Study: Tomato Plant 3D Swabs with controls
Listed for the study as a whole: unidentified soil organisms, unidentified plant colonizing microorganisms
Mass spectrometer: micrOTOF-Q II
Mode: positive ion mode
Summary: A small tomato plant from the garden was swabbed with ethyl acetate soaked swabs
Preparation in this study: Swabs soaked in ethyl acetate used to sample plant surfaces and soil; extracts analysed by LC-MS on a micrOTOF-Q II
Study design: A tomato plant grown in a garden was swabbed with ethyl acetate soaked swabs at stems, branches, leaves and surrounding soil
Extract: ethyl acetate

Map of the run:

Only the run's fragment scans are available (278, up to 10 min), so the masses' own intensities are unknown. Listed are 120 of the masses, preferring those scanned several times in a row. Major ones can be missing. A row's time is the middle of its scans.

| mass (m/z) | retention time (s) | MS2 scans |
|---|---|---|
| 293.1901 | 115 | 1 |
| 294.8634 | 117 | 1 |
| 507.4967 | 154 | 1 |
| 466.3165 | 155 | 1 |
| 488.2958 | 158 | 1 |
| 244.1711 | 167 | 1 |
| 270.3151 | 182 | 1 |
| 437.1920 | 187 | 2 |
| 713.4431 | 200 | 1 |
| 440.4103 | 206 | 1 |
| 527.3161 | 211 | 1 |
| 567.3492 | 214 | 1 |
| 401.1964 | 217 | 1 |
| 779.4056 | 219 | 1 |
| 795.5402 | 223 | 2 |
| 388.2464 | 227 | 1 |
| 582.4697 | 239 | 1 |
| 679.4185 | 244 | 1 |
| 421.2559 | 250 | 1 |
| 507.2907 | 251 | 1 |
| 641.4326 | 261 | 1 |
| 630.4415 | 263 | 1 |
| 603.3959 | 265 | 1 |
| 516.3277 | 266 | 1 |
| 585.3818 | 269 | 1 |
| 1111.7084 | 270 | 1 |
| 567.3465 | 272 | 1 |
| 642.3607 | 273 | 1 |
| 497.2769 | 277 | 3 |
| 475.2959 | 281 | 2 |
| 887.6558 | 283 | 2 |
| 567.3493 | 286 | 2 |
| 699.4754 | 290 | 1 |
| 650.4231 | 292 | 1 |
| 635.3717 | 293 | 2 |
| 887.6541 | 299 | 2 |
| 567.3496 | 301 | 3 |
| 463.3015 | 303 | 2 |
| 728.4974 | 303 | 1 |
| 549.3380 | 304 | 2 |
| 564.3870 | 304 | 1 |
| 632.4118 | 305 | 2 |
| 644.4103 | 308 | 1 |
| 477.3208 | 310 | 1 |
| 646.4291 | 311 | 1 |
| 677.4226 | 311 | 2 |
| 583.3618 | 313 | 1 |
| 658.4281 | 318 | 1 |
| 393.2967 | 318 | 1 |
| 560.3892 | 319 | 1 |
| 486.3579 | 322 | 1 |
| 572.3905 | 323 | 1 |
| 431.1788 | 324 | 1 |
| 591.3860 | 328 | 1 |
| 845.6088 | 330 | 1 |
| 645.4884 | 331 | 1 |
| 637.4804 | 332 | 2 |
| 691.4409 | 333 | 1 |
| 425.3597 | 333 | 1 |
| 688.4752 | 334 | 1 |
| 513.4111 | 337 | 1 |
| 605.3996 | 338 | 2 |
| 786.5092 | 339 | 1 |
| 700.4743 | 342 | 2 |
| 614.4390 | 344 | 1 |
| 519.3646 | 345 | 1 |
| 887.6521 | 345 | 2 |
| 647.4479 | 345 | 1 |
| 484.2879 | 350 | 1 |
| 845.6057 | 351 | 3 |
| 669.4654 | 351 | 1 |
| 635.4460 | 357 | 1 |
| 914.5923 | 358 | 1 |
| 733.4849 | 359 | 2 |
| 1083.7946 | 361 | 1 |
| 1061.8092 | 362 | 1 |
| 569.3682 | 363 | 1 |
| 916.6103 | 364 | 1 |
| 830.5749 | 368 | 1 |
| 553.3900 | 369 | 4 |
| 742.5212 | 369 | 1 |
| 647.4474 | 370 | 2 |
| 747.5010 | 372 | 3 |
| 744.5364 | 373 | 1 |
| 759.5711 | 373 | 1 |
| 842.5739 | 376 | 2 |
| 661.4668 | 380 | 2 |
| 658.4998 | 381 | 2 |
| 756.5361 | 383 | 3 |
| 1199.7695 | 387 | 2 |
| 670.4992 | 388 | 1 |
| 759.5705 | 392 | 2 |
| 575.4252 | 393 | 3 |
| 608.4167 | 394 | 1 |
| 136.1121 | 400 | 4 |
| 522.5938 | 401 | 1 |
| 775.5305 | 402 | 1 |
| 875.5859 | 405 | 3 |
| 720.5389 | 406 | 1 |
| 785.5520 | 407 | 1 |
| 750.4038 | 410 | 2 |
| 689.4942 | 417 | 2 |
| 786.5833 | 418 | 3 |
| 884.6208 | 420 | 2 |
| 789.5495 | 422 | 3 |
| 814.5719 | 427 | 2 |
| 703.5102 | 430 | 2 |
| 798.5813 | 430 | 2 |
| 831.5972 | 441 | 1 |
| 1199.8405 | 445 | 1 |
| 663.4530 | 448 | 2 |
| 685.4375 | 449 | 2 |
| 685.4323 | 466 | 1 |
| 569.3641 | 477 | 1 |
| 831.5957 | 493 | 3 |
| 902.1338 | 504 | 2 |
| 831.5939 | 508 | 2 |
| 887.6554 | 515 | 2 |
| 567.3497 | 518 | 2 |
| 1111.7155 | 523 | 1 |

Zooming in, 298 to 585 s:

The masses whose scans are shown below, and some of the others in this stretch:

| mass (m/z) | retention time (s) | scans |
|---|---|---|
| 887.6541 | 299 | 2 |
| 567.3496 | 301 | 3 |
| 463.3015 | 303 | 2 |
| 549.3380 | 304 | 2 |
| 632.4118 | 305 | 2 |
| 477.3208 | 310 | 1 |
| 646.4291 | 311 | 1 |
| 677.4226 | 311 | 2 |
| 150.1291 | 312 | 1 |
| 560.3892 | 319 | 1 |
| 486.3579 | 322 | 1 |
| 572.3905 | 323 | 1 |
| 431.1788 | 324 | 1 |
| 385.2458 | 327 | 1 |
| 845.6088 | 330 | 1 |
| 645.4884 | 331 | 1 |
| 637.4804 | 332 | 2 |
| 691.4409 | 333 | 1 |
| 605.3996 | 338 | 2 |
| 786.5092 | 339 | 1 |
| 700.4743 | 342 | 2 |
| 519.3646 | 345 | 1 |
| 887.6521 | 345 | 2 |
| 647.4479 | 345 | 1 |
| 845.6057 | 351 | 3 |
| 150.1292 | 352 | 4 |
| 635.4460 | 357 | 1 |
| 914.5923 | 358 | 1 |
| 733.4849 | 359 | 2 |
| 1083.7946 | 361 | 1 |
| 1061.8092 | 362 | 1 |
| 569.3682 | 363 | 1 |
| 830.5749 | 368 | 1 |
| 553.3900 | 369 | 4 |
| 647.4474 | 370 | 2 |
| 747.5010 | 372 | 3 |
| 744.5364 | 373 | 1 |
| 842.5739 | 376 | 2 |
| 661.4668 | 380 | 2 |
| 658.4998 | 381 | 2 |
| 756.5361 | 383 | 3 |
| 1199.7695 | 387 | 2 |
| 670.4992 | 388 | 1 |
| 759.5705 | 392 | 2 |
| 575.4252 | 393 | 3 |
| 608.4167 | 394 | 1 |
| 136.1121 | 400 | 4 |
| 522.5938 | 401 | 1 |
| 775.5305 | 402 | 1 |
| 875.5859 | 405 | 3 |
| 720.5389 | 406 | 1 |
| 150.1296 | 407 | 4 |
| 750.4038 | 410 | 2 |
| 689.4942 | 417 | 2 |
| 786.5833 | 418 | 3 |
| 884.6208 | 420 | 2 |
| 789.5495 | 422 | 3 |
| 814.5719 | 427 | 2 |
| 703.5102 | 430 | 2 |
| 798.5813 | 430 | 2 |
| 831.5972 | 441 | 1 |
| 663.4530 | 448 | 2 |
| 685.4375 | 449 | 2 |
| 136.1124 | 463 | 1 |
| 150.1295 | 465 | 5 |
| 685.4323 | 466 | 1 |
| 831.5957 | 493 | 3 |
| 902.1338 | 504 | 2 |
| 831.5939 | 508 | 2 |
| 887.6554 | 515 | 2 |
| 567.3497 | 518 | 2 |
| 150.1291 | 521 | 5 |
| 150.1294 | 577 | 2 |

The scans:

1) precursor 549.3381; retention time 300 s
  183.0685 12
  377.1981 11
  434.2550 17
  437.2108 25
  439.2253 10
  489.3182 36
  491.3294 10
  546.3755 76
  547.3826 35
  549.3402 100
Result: The ion is C29H50NaO8+. A better scan would help confirm this.

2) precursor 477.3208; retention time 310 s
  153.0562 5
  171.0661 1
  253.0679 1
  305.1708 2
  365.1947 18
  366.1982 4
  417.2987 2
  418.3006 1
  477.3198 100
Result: Ion C26H46NaO6+, likely [M+Na]+ of C26H46O6; structure open. A better scan would help confirm this.
Peak formulas, by exact mass:
477.3198 precursor
417.2987 C24H42NaO4+ (C2H4O2 lost)
365.1947 C18H30NaO6+
305.1708 C16H26NaO4+
171.0661 C8H11O4+
153.0562 C8H9O3+

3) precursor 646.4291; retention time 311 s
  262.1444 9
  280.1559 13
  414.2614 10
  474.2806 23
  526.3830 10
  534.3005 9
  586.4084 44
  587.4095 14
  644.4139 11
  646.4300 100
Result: Best ion formula, uncertain: C35H61NNaO8+.
Peak formulas, by exact mass:
646.4300 precursor
586.4084 C33H57NNaO6+ (C2H4O2 lost)
534.3005 C27H45NNaO8+
526.3830 C31H53NNaO4+
474.2806 C25H41NNaO6+
414.2614 C23H37NNaO4+

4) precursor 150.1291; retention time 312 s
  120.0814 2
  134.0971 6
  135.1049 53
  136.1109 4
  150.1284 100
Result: Best ion formula, uncertain: C10H16N+.
Peak formulas, by exact mass:
150.1284 precursor
134.0971 C9H12N+ (CH4 lost)
120.0814 C8H10N+ (C2H6 lost)

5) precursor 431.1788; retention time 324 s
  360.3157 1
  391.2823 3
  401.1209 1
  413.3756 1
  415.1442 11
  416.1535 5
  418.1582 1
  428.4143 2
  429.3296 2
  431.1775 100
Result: Best ion formula, uncertain: C26H27N2O2S+. A better scan would help confirm this.

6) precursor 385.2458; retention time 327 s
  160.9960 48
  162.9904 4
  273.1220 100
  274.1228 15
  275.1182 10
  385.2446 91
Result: Ion C19H37N4S2+, likely [M+H]+ of C19H36N4S2; structure open.
Peak formulas, by exact mass:
385.2446 precursor
273.1220 C11H21N4S2+
Possible structures for C19H36N4S2 [M+H]+ (probability):
4,6-bis(octylsulfanyl)-1,3,5-triazin-2-amine, CCCCCCCCSc1nc(N)nc(SCCCCCCCC)n1: 0.23
6-(dioctylamino)-1H-1,3,5-triazine-2,4-dithione, CCCCCCCCN(CCCCCCCC)c1nc(=S)[nH]c(=S)[nH]1: 0.09
CCCCC(CC)CSc1nc(N)nc(SCC(CC)CCCC)n1 (in silico): 0.07
6-[bis(2-ethylhexyl)amino]-1H-1,3,5-triazine-2,4-dithione, CCCCC(CC)CN(CC(CC)CCCC)c1nc(=S)[nH]c(=S)[nH]1: 0.03
something else: 0.58

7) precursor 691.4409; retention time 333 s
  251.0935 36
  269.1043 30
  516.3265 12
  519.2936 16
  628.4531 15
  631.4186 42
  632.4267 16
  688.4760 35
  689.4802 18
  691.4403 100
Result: Best ion formula, uncertain: C37H64NaO10+.
Peak formulas, by exact mass:
691.4403 precursor
631.4186 C35H60NaO8+ (C2H4O2 lost)
519.2936 C27H44NaO8+
269.1043 C13H17O6+
251.0935 C13H15O5+

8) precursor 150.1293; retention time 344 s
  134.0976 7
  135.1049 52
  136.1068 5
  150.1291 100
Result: Best ion formula, uncertain: C10H16N+. A better scan would help confirm this.
Peak formulas, by exact mass:
150.1291 precursor
134.0976 C9H12N+ (CH4 lost)

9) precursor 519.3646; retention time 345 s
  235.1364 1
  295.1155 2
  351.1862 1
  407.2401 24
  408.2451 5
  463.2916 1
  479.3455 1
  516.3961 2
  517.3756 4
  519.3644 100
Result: Ion C29H52NaO6+, likely [M+Na]+ of C29H52O6; structure open.
Peak formulas, by exact mass:
519.3644 precursor
407.2401 C21H36NaO6+
295.1155 C13H20NaO6+
235.1364 C14H19O3+

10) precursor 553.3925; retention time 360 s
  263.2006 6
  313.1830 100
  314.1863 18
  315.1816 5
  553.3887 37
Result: Ion C30H58NaO5S+, likely [M+Na]+ of C30H58O5S; structure open.
Possible structures for C30H58O5S [M+Na]+ (probability):
Didodecyl 3,3'-sulphinylbispropionate, CCCCCCCCCCCCOC(=O)CC[S+]([O-])CCC(=O)OCCCCCCCCCCCC: 0.37
something else: 0.63

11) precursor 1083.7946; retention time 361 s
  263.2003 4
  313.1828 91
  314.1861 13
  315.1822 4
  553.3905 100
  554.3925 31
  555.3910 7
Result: Best ion formula, uncertain: C60H116NaO10S2+. Another ion of the same compound would help confirm this. Some main peaks are unassigned, so the spectrum may be mixed.

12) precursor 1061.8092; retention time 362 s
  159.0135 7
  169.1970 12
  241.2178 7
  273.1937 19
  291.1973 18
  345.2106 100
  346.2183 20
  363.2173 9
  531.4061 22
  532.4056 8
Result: Best ion formula, uncertain: C60H117O10S2+. Another ion of the same compound would help confirm this.
Peak formulas, by exact mass:
241.2178 C15H29O2+
169.1970 C12H25+

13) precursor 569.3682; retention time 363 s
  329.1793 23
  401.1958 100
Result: Best ion formula, uncertain: C30H58KO5S+. Another ion of the same compound would help confirm this.

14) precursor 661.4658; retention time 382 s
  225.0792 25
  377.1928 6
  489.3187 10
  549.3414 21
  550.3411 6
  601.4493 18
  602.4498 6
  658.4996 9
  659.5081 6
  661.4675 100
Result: Ion C37H66NaO8+, likely [M+Na]+ of C37H66O8; structure open. A better scan would help confirm this.
Peak formulas, by exact mass:
661.4675 precursor
549.3414 C29H50NaO8+
489.3187 C27H46NaO6+
377.1928 C19H30NaO6+
225.0792 C11H13O5+

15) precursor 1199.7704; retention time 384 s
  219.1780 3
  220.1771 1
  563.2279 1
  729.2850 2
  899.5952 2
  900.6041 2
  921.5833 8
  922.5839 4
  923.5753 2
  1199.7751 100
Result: [M+Na]+ of C73H108O12; best candidate, uncertain: Antioxidant 1010, CC(C)(C)c1cc(CCC(=O)OCC(COC(=O)CCc2cc(C(C)(C)C)c(O)c(C(C)(C)C)c2)(COC(=O)CCc2cc(C(C)(C)C)c(O)c(C(C)(C)C)c2)COC(=O)CCc2cc(C(C)(C)C)c(O)c(C(C)(C)C)c2)cc(C(C)(C)C)c1O.
Peak formulas, by exact mass:
1199.7751 precursor
729.2850 C39H46NaO12+
219.1780 C15H23O+

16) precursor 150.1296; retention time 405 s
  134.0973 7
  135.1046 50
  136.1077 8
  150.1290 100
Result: Best ion formula, uncertain: C10H16N+. A better scan would help confirm this.
Peak formulas, by exact mass:
150.1290 precursor
134.0973 C9H12N+ (CH4 lost)

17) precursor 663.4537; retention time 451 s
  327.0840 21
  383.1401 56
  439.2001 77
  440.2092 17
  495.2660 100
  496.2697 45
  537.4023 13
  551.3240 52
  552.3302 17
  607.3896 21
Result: Likely Tris(2,4-di-tert-butylphenyl)phosphate, CC(C)(C)c1ccc(OP(=O)(Oc2ccc(C(C)(C)C)cc2C(C)(C)C)Oc2ccc(C(C)(C)C)cc2C(C)(C)C)c(C(C)(C)C)c1 (C42H63O4P, [M+H]+).

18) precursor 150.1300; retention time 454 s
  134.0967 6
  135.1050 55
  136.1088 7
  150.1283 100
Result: Best ion formula, uncertain: C10H16N+. A better scan would help confirm this.
Peak formulas, by exact mass:
150.1283 precursor
134.0967 C9H12N+ (CH4 lost)

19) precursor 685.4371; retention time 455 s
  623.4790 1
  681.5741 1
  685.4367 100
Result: Comes out with scan 17, and together they fit one molecule, C42H63O4P, as [M+H]+ there and [M+Na]+ here. So this ion is probably C42H63NaO4P+.

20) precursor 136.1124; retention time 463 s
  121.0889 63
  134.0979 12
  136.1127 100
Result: Best ion formula, uncertain: C9H14N+. A better scan would help confirm this.

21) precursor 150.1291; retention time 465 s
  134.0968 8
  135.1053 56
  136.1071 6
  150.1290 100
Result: Best ion formula, uncertain: C10H16N+.
Peak formulas, by exact mass:
150.1290 precursor
134.0968 C9H12N+ (CH4 lost)

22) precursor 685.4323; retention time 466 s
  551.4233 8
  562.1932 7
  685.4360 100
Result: Best ion formula, uncertain: C42H63NaO4P+. Another ion of the same compound would help confirm this.

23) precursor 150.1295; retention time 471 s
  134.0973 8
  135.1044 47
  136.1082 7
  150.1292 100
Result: Best ion formula, uncertain: C10H16N+.
Peak formulas, by exact mass:
150.1292 precursor
134.0973 C9H12N+ (CH4 lost)

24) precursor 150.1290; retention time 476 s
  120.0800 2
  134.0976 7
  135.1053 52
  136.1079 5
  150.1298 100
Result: Best ion formula, uncertain: C10H16N+.
Peak formulas, by exact mass:
150.1298 precursor
134.0976 C9H12N+ (CH4 lost)
120.0800 C8H10N+ (C2H6 lost)

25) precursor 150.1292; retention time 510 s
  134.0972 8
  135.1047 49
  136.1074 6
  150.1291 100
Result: Best ion formula, uncertain: C10H16N+.
Peak formulas, by exact mass:
150.1291 precursor
134.0972 C9H12N+ (CH4 lost)

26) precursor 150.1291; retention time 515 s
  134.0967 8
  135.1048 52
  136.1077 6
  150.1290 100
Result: Best ion formula, uncertain: C10H16N+.
Peak formulas, by exact mass:
150.1290 precursor
134.0967 C9H12N+ (CH4 lost)

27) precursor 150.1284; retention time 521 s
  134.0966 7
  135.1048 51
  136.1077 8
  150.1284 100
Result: Best ion formula, uncertain: C10H16N+.
Peak formulas, by exact mass:
150.1284 precursor
134.0966 C9H12N+ (CH4 lost)

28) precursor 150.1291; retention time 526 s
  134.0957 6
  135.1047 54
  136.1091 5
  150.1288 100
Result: Best ion formula, uncertain: C10H16N+.
Peak formulas, by exact mass:
150.1288 precursor
134.0957 C9H12N+ (CH4 lost)

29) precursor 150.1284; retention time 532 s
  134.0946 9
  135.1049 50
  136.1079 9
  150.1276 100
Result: Best ion formula, uncertain: C10H16N+.

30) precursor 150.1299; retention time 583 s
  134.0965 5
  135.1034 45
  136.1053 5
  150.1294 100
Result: Best ion formula, uncertain: C10H16N+.
Peak formulas, by exact mass:
150.1294 precursor
134.0965 C9H12N+ (CH4 lost)

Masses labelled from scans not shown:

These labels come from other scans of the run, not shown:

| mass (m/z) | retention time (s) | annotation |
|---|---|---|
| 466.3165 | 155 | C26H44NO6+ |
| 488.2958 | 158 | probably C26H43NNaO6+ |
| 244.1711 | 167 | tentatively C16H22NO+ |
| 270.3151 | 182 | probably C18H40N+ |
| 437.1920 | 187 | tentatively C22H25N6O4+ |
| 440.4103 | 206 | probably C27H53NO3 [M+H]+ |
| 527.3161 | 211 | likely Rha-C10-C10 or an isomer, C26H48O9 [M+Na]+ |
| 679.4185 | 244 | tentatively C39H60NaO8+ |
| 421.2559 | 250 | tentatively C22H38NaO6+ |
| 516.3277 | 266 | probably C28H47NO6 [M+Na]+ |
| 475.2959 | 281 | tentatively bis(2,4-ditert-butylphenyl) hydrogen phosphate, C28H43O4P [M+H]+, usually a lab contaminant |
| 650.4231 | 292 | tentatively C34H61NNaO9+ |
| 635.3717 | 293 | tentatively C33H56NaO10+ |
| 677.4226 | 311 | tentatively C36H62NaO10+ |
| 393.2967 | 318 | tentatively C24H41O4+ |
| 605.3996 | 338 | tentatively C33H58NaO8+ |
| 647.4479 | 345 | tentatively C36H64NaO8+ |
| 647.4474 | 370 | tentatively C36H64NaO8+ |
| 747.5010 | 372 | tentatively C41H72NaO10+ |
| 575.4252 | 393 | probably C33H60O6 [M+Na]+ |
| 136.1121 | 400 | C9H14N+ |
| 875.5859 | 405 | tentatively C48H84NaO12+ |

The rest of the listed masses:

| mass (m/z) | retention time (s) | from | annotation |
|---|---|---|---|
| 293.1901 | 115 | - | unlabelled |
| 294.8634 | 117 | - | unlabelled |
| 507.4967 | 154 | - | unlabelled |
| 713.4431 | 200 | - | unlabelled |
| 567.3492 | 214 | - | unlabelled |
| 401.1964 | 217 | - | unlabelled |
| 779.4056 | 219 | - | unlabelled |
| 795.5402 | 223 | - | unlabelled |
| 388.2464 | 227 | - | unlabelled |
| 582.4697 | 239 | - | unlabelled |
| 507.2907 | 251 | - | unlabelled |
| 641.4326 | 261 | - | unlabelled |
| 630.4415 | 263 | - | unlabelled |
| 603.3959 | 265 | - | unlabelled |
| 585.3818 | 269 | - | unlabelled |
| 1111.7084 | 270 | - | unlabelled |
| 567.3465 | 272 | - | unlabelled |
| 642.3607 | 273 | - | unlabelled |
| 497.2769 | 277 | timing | probably [M+Na]+ of the molecule that gives 475.2959 (C28H43O4P), usually a lab contaminant |
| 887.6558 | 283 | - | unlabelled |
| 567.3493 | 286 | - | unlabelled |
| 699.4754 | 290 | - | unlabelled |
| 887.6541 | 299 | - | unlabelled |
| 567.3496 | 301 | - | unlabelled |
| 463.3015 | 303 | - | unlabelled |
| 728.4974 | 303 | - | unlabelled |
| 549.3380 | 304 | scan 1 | probably C29H50NaO8+ |
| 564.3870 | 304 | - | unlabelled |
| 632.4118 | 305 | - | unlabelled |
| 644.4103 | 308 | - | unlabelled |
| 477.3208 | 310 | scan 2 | probably C26H46O6 [M+Na]+ |
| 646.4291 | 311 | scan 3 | tentatively C35H61NNaO8+ |
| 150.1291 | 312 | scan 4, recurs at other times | tentatively C10H16N+ (perhaps background, or a peak's tail) |
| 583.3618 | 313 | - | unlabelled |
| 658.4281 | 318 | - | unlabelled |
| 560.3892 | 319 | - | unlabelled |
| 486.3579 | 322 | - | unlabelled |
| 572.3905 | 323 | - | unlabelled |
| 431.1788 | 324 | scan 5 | tentatively C26H27N2O2S+ |
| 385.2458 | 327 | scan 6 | probably C19H36N4S2 [M+H]+ |
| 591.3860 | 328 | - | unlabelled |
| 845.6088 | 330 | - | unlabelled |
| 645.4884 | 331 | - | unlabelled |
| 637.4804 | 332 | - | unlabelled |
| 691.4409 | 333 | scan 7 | tentatively C37H64NaO10+ |
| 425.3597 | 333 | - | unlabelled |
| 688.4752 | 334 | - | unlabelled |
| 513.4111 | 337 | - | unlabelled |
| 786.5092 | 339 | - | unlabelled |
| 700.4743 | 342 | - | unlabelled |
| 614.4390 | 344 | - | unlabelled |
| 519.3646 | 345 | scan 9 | probably C29H52O6 [M+Na]+ |
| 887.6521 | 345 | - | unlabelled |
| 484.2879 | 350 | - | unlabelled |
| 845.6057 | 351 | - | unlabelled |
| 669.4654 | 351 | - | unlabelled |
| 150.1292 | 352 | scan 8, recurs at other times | tentatively C10H16N+ (perhaps background, or a peak's tail) |
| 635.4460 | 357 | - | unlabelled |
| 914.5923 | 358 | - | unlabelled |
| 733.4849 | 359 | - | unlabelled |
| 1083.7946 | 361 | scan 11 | tentatively C60H116NaO10S2+ (the spectrum may be mixed) |
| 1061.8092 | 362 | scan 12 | tentatively C60H117O10S2+ |
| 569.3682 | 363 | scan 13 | tentatively C30H58KO5S+ |
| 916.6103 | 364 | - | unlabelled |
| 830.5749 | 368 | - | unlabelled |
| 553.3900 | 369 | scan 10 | probably C30H58O5S [M+Na]+ |
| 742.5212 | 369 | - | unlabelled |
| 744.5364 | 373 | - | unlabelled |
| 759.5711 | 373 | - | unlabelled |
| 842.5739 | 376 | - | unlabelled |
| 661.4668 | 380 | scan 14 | probably C37H66O8 [M+Na]+ |
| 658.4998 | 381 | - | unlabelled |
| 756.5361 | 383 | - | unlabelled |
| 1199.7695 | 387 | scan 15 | tentatively Antioxidant 1010, C73H108O12 [M+Na]+, usually a lab contaminant |
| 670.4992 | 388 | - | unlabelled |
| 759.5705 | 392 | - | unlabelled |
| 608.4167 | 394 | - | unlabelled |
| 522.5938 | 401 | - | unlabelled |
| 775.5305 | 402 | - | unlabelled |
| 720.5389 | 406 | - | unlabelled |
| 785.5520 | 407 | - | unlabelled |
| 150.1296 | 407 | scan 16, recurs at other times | tentatively C10H16N+ (perhaps background, or a peak's tail) |
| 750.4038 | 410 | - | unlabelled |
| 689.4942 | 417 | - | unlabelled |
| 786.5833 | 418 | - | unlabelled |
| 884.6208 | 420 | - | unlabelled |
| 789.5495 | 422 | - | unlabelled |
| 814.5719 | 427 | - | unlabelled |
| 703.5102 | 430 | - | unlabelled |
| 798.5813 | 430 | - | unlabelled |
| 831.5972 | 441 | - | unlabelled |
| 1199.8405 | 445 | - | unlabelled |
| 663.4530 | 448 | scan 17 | likely Tris(2,4-di-tert-butylphenyl)phosphate, C42H63O4P [M+H]+, usually a lab contaminant |
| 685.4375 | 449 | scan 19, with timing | probably [M+Na]+ of the molecule that gives 663.4530 (likely Tris(2,4-di-tert-butylphenyl)phosphate), usually a lab contaminant |
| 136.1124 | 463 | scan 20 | tentatively C9H14N+ |
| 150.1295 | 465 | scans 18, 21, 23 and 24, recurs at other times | tentatively C10H16N+ (perhaps background, or a peak's tail) |
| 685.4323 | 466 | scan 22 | tentatively C42H63NaO4P+ |
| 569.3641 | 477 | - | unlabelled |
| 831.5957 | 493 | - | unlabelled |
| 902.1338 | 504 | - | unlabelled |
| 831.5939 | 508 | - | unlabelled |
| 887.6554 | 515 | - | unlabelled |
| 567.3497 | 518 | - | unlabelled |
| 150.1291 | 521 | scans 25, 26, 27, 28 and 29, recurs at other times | tentatively C10H16N+ (perhaps background, or a peak's tail) |
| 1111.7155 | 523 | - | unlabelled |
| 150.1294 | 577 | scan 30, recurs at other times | tentatively C10H16N+ (perhaps background, or a peak's tail) |

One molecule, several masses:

- At 281 s, 2 masses probably come from one molecule, tentatively bis(2,4-ditert-butylphenyl) hydrogen phosphate (C28H43O4P), usually a lab contaminant: 475.2959 [M+H]+ and 497.2769 [M+Na]+.
- At 448 s, 2 masses probably come from one molecule, likely Tris(2,4-di-tert-butylphenyl)phosphate (C42H63O4P), usually a lab contaminant: 663.4530 [M+H]+ and 685.4375 [M+Na]+.